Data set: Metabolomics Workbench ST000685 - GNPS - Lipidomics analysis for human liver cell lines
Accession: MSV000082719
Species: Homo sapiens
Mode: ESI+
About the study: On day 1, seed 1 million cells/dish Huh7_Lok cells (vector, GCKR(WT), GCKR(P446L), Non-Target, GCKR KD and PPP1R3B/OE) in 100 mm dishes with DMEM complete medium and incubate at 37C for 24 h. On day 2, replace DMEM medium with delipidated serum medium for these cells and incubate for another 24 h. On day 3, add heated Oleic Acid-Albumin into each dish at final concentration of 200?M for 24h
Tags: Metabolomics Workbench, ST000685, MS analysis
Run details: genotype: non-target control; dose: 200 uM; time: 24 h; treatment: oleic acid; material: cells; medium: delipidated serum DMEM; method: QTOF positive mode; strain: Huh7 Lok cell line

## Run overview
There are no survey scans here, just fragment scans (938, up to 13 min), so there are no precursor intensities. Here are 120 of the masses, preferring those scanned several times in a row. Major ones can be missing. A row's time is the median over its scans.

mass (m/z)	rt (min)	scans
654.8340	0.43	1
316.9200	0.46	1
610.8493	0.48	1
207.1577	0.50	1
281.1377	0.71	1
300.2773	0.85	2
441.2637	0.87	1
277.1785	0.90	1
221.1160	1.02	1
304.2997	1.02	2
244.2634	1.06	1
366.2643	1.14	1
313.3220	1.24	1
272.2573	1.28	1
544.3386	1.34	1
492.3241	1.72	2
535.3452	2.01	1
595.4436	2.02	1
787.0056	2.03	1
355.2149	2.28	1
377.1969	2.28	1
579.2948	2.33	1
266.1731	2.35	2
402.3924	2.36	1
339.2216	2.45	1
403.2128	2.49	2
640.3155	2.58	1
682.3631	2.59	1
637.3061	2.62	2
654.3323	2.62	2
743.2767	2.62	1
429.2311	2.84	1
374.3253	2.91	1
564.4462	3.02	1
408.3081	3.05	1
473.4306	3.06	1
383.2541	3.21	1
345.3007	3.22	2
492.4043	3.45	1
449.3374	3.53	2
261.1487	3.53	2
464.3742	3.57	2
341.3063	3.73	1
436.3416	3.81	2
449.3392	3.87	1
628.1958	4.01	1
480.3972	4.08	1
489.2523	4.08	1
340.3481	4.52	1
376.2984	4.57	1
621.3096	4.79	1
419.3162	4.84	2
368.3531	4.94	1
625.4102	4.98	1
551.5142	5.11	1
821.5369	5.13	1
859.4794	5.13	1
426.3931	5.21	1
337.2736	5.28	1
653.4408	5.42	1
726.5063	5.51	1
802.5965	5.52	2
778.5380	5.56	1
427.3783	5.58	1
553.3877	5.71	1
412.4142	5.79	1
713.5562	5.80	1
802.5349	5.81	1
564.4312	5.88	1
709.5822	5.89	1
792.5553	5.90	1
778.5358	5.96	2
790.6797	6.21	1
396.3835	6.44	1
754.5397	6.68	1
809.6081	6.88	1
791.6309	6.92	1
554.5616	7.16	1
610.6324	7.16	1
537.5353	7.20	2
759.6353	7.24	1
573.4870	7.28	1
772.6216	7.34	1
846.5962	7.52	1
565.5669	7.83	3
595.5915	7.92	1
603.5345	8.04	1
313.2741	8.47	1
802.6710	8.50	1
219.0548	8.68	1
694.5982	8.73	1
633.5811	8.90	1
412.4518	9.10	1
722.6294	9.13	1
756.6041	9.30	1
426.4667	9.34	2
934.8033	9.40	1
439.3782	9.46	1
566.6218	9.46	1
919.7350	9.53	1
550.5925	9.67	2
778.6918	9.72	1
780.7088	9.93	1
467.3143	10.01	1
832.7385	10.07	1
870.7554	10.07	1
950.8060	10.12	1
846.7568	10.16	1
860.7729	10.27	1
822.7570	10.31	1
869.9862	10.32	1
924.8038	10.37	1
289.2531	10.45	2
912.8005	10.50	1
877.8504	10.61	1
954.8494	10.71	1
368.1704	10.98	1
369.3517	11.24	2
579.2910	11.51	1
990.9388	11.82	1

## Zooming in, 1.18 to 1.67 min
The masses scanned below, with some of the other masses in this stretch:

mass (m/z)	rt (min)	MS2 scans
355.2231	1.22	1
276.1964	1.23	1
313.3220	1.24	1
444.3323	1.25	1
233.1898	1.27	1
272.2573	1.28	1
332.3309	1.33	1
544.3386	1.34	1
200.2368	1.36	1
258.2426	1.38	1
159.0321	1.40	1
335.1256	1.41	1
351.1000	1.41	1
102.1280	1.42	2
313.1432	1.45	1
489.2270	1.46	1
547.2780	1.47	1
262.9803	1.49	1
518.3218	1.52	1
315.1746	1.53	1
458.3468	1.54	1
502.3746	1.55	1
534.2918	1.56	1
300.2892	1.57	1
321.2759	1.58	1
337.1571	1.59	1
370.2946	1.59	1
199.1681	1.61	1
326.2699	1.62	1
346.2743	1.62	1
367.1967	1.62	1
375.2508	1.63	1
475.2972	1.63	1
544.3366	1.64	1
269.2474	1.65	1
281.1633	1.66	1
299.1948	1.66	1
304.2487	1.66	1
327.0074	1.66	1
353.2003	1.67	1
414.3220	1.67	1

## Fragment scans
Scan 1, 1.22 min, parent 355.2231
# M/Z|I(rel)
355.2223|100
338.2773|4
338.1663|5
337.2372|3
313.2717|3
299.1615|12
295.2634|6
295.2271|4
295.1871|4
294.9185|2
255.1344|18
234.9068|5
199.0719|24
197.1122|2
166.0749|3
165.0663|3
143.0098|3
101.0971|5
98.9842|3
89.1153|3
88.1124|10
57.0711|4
Low-mass fragments fit 88.1124 C5H14N+.

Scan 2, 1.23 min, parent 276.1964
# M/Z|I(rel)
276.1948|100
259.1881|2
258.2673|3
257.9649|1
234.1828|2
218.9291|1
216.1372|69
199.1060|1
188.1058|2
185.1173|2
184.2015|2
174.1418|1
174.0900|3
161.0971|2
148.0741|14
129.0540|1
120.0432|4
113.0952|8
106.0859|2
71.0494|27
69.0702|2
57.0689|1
Composition C17H26NO2+; not identified further. (p = 0.91).
Peak formulas, by exact mass: 71.0494: C4H7O+ | 113.0952: C7H13O+ | 120.0432: C7H6NO+ | 148.0741: C9H10NO+ | 174.0900: C11H12NO+ | 216.1372: C14H18NO+ (loss of C3H8O) | 276.1948: precursor

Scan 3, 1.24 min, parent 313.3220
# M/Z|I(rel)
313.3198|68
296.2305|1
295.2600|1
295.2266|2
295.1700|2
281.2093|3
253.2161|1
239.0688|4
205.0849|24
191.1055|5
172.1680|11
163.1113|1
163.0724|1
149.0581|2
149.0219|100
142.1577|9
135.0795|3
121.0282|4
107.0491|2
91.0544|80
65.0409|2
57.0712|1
Likely formula C19H40N2O ([M+H]+, ion C19H41N2O+).

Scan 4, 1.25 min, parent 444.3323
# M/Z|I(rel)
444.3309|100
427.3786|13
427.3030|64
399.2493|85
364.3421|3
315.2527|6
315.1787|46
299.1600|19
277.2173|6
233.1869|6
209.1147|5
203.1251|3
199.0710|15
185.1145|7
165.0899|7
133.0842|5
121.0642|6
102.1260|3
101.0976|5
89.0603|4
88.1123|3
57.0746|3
Tentative composition C24H46NO6+. The call may need more than this one scan.

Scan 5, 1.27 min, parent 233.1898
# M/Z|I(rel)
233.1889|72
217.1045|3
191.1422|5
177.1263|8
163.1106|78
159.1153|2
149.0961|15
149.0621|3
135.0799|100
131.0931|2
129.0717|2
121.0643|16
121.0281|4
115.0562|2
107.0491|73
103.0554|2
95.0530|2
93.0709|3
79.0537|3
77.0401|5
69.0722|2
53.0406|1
Composition C16H25O+; not identified further. (p = 0.99).
Peak formulas, by exact mass: 107.0491: C7H7O+ | 121.0643: C8H9O+ | 135.0799: C9H11O+ (loss of C7H14) | 149.0961: C10H13O+ (loss of C6H12) | 163.1106: C11H15O+ (loss of C5H10) | 177.1263: C12H17O+ (loss of C4H8) | 191.1422: C13H19O+ (loss of C3H6) | 233.1889: precursor

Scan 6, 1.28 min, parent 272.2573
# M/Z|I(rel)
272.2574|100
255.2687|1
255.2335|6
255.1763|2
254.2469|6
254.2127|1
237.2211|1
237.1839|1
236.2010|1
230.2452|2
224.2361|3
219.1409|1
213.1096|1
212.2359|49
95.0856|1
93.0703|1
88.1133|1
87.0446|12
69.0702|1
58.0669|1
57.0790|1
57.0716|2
Likely formula C16H33NO2 ([M+H]+, ion C16H34NO2+). (p = 0.96).
Chance of each structure for C16H33NO2 [M+H]+: CCCCCCCCCCCCNCCOC(C)=O (in silico) 13% | something else 87%
Peak formulas, by exact mass: 87.0446: C4H7O2+ | 212.2359: C14H30N+ (loss of C2H4O2) | 224.2361: C15H30N+ (loss of CH4O2) | 254.2469: C16H32NO+ (loss of H2O) | 272.2574: precursor

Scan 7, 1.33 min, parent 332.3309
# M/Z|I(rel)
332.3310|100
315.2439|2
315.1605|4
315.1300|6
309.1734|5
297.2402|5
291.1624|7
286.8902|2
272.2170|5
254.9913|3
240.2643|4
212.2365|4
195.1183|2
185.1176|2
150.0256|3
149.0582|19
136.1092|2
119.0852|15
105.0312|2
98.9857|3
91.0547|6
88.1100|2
Composition C23H42N+; not identified further. This scan alone may not settle the call.

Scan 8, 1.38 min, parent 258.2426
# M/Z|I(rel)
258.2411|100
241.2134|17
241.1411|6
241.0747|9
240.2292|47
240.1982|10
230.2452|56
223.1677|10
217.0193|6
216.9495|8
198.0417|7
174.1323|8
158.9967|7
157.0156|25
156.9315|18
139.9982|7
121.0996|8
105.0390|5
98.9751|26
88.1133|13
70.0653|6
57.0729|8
Low-mass fragments fit 70.0653 C4H8N+.

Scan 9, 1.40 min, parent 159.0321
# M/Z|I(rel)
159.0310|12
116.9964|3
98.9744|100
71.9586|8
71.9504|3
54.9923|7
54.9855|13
Likely inorganic or metal-containing ion. This scan alone may not settle the call. (p = 0.64)

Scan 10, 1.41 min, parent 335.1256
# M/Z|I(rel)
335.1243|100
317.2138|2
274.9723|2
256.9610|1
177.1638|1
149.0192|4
Composition C19H20NaO4+; not identified further. Another ion of the same compound would help confirm this.

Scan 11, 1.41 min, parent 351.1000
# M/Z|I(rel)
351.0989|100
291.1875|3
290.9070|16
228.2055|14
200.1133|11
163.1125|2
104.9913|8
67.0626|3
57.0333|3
Composition C19H20KO4+; not identified further. Another ion of the same compound would help confirm this.

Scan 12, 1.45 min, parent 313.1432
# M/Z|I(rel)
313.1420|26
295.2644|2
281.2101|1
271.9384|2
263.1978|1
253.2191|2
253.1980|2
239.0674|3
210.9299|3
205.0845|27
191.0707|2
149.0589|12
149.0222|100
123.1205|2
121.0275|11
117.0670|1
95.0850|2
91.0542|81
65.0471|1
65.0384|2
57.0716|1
Likely Benzyl butyl phthalate, CCCCOC(=O)c1ccccc1C(=O)OCc1ccccc1 or a close isomer (C19H20O4, [M+H]+). (p = 0.81).
Chance of each structure for C19H20O4 [M+H]+: Benzyl butyl phthalate, CCCCOC(=O)c1ccccc1C(=O)OCc1ccccc1 45% | something else 55%
Peak formulas, by exact mass: 91.0542: C7H7+ | 121.0275: C7H5O2+ | 149.0222: C8H5O3+ | 149.0589: C9H9O2+ | 205.0845: C12H13O3+ | 313.1420: precursor

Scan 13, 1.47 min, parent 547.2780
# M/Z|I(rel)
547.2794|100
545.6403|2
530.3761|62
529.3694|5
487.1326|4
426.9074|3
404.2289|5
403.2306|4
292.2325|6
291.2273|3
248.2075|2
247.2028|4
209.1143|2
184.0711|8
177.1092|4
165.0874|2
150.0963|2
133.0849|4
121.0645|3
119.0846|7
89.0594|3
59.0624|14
Low-mass fragments fit 119.0846 C9H11+, 89.0594 C4H9O2+.

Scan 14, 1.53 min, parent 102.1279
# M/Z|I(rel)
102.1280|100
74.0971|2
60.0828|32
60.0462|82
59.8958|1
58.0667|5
Tentative composition C6H16N+.

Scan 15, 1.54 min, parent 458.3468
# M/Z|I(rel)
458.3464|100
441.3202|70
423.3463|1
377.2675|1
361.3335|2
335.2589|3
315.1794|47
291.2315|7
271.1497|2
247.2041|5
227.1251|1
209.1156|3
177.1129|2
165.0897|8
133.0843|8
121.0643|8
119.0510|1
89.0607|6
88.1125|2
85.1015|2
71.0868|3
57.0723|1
Likely formula C25H44O6 ([M+NH4]+, ion C25H48NO6+). (p = 0.99).
Chance of each structure for C25H44O6 [M+NH4]+: CCCCCCC(C)(C)c1ccc(OCCOCCOCCOCCOCCO)cc1 50% | CCCCCCCCCc1ccc(OCCOCCOCCOCCOCCO)cc1 6% | CCC(C)CCC(CC)c1ccc(OCCOCCOCCOCCOCCO)cc1 4% | CCCCCC(C)(CC)c1ccc(OCCOCCOCCOCCOCCO)cc1 4% | something else 36%
Peak formulas, by exact mass: 121.0643: C8H9O+ | 165.0897: C10H13O2+ | 247.2041: C17H27O+ | 315.1794: C16H27O6+ | 441.3202: C25H45O6+ (loss of NH3) | 458.3464: precursor

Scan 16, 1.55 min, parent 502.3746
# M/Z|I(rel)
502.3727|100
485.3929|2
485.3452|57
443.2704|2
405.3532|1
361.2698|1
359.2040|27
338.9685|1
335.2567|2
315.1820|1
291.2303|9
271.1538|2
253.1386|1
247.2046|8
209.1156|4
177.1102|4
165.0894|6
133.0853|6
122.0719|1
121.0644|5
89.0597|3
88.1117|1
Likely formula C27H48O7 ([M+NH4]+, ion C27H52NO7+). (p = 0.90).
Chance of each structure for C27H48O7 [M+NH4]+: CCCCCCC(C)(C)c1ccc(OCCOCCOCCOCCOCCOCCO)cc1 13% | CCCCCCCCCc1ccc(OCCOCCOCCOCCOCCOCCO)cc1 12% | something else 75%
Peak formulas, by exact mass: 121.0644: C8H9O+ | 165.0894: C10H13O2+ | 209.1156: C12H17O3+ | 247.2046: C17H27O+ | 359.2040: C18H31O7+ | 485.3452: C27H49O7+ (loss of NH3) | 502.3727: precursor

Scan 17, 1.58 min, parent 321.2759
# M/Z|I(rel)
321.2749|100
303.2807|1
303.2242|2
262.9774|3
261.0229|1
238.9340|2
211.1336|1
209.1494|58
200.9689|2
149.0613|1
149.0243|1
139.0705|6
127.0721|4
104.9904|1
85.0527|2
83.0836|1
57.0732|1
Tentative composition C16H37N2O4+. Another ion of the same compound would help confirm this. (p = 0.81).
Peak formulas, by exact mass: 139.0705: C3H11N2O4+ | 209.1494: C8H21N2O4+ | 321.2749: precursor

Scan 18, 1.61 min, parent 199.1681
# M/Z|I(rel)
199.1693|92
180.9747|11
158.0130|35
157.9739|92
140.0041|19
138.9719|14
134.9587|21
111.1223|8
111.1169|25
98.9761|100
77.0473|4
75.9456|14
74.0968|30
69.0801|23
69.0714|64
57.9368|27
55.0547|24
Tentative composition C12H23O2+. The call may need more than this one scan. Some main peaks are unassigned, so the spectrum may be mixed.

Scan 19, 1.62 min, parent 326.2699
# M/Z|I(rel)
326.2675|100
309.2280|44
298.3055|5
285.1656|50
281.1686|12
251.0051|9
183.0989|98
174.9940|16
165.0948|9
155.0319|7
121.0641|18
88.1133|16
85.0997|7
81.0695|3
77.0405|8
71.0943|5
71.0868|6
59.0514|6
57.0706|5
Tentative composition C19H36NO3+. This scan alone may not settle the call.

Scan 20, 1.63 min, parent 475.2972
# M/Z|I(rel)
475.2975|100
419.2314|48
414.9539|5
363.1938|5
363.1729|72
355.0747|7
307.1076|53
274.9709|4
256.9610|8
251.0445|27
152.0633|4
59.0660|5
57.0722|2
Likely formula C28H43O4P ([M+H]+, ion C28H44O4P+). (p = 0.98).
Chance of each structure for C28H43O4P [M+H]+: bis(2,4-ditert-butylphenyl) hydrogen phosphate, CC(C)(C)c1ccc(OP(=O)(O)Oc2ccc(C(C)(C)C)cc2C(C)(C)C)c(C(C)(C)C)c1 42% | something else 58%
Peak formulas, by exact mass: 251.0445: C12H12O4P+ | 307.1076: C16H20O4P+ | 363.1729: C20H28O4P+ | 419.2314: C24H36O4P+ (loss of C4H8) | 475.2975: precursor

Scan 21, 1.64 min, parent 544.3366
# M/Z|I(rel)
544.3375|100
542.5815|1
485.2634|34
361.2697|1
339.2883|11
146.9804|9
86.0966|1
Likely formula C26H52NO7P ([M+Na]+, ion C26H52NNaO7P+). (p = 0.98). Likely class: Glycerophospholipids.
Peak formulas, by exact mass: 146.9804: C2H5NaO4P+ | 339.2883: C21H39O3+ | 485.2634: C23H43NaO7P+ (loss of C3H9N) | 544.3375: precursor

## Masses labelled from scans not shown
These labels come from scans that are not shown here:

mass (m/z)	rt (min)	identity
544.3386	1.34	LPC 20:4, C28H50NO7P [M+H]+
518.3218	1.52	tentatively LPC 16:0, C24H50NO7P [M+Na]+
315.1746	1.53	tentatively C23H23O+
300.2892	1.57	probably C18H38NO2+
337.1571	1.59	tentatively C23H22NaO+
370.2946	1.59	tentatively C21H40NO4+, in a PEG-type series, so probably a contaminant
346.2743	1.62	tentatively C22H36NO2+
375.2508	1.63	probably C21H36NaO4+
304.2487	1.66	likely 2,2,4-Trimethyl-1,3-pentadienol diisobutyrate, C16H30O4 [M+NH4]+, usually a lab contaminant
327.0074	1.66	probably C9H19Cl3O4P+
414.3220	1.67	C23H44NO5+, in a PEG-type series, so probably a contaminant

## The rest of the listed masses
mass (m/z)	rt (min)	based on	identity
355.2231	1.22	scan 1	no label
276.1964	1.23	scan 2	C17H26NO2+
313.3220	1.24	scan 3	probably C19H40N2O [M+H]+
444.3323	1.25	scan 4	tentatively C24H46NO6+
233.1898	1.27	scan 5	C16H25O+
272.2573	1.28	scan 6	probably C16H33NO2 [M+H]+
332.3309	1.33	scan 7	probably C23H42N+
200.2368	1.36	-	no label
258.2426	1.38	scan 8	no label
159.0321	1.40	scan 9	probably an inorganic or metal-containing ion
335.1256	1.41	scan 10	probably C19H20NaO4+
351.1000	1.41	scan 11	probably C19H20KO4+
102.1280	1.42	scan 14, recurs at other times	tentatively C6H16N+ (perhaps background, or a peak's tail)
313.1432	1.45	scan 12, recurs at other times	likely Benzyl butyl phthalate or an isomer, C19H20O4 [M+H]+, usually a lab contaminant (perhaps background, or a peak's tail)
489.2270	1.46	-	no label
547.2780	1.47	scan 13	no label
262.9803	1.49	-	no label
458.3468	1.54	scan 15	probably C25H44O6 [M+NH4]+, in a PEG-type series, so probably a contaminant
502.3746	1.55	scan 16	probably C27H48O7 [M+NH4]+, in a PEG-type series, so probably a contaminant
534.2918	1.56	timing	probably [M+K]+ of the molecule that gives 518.3218 (tentatively LPC 16:0)
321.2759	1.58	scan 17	tentatively C16H37N2O4+
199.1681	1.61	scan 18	tentatively C12H23O2+ (the spectrum may be mixed)
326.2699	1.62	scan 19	tentatively C19H36NO3+, in a PEG-type series, so probably a contaminant
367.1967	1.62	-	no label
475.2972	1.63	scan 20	probably C28H43O4P [M+H]+
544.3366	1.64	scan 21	probably C26H52NO7P [M+Na]+
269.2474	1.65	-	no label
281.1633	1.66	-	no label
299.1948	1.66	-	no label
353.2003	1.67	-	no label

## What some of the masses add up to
- At 1.52 min, 2 masses probably come from one molecule, tentatively LPC 16:0 (C24H50NO7P): 518.3218 [M+Na]+ and 534.2918 [M+K]+.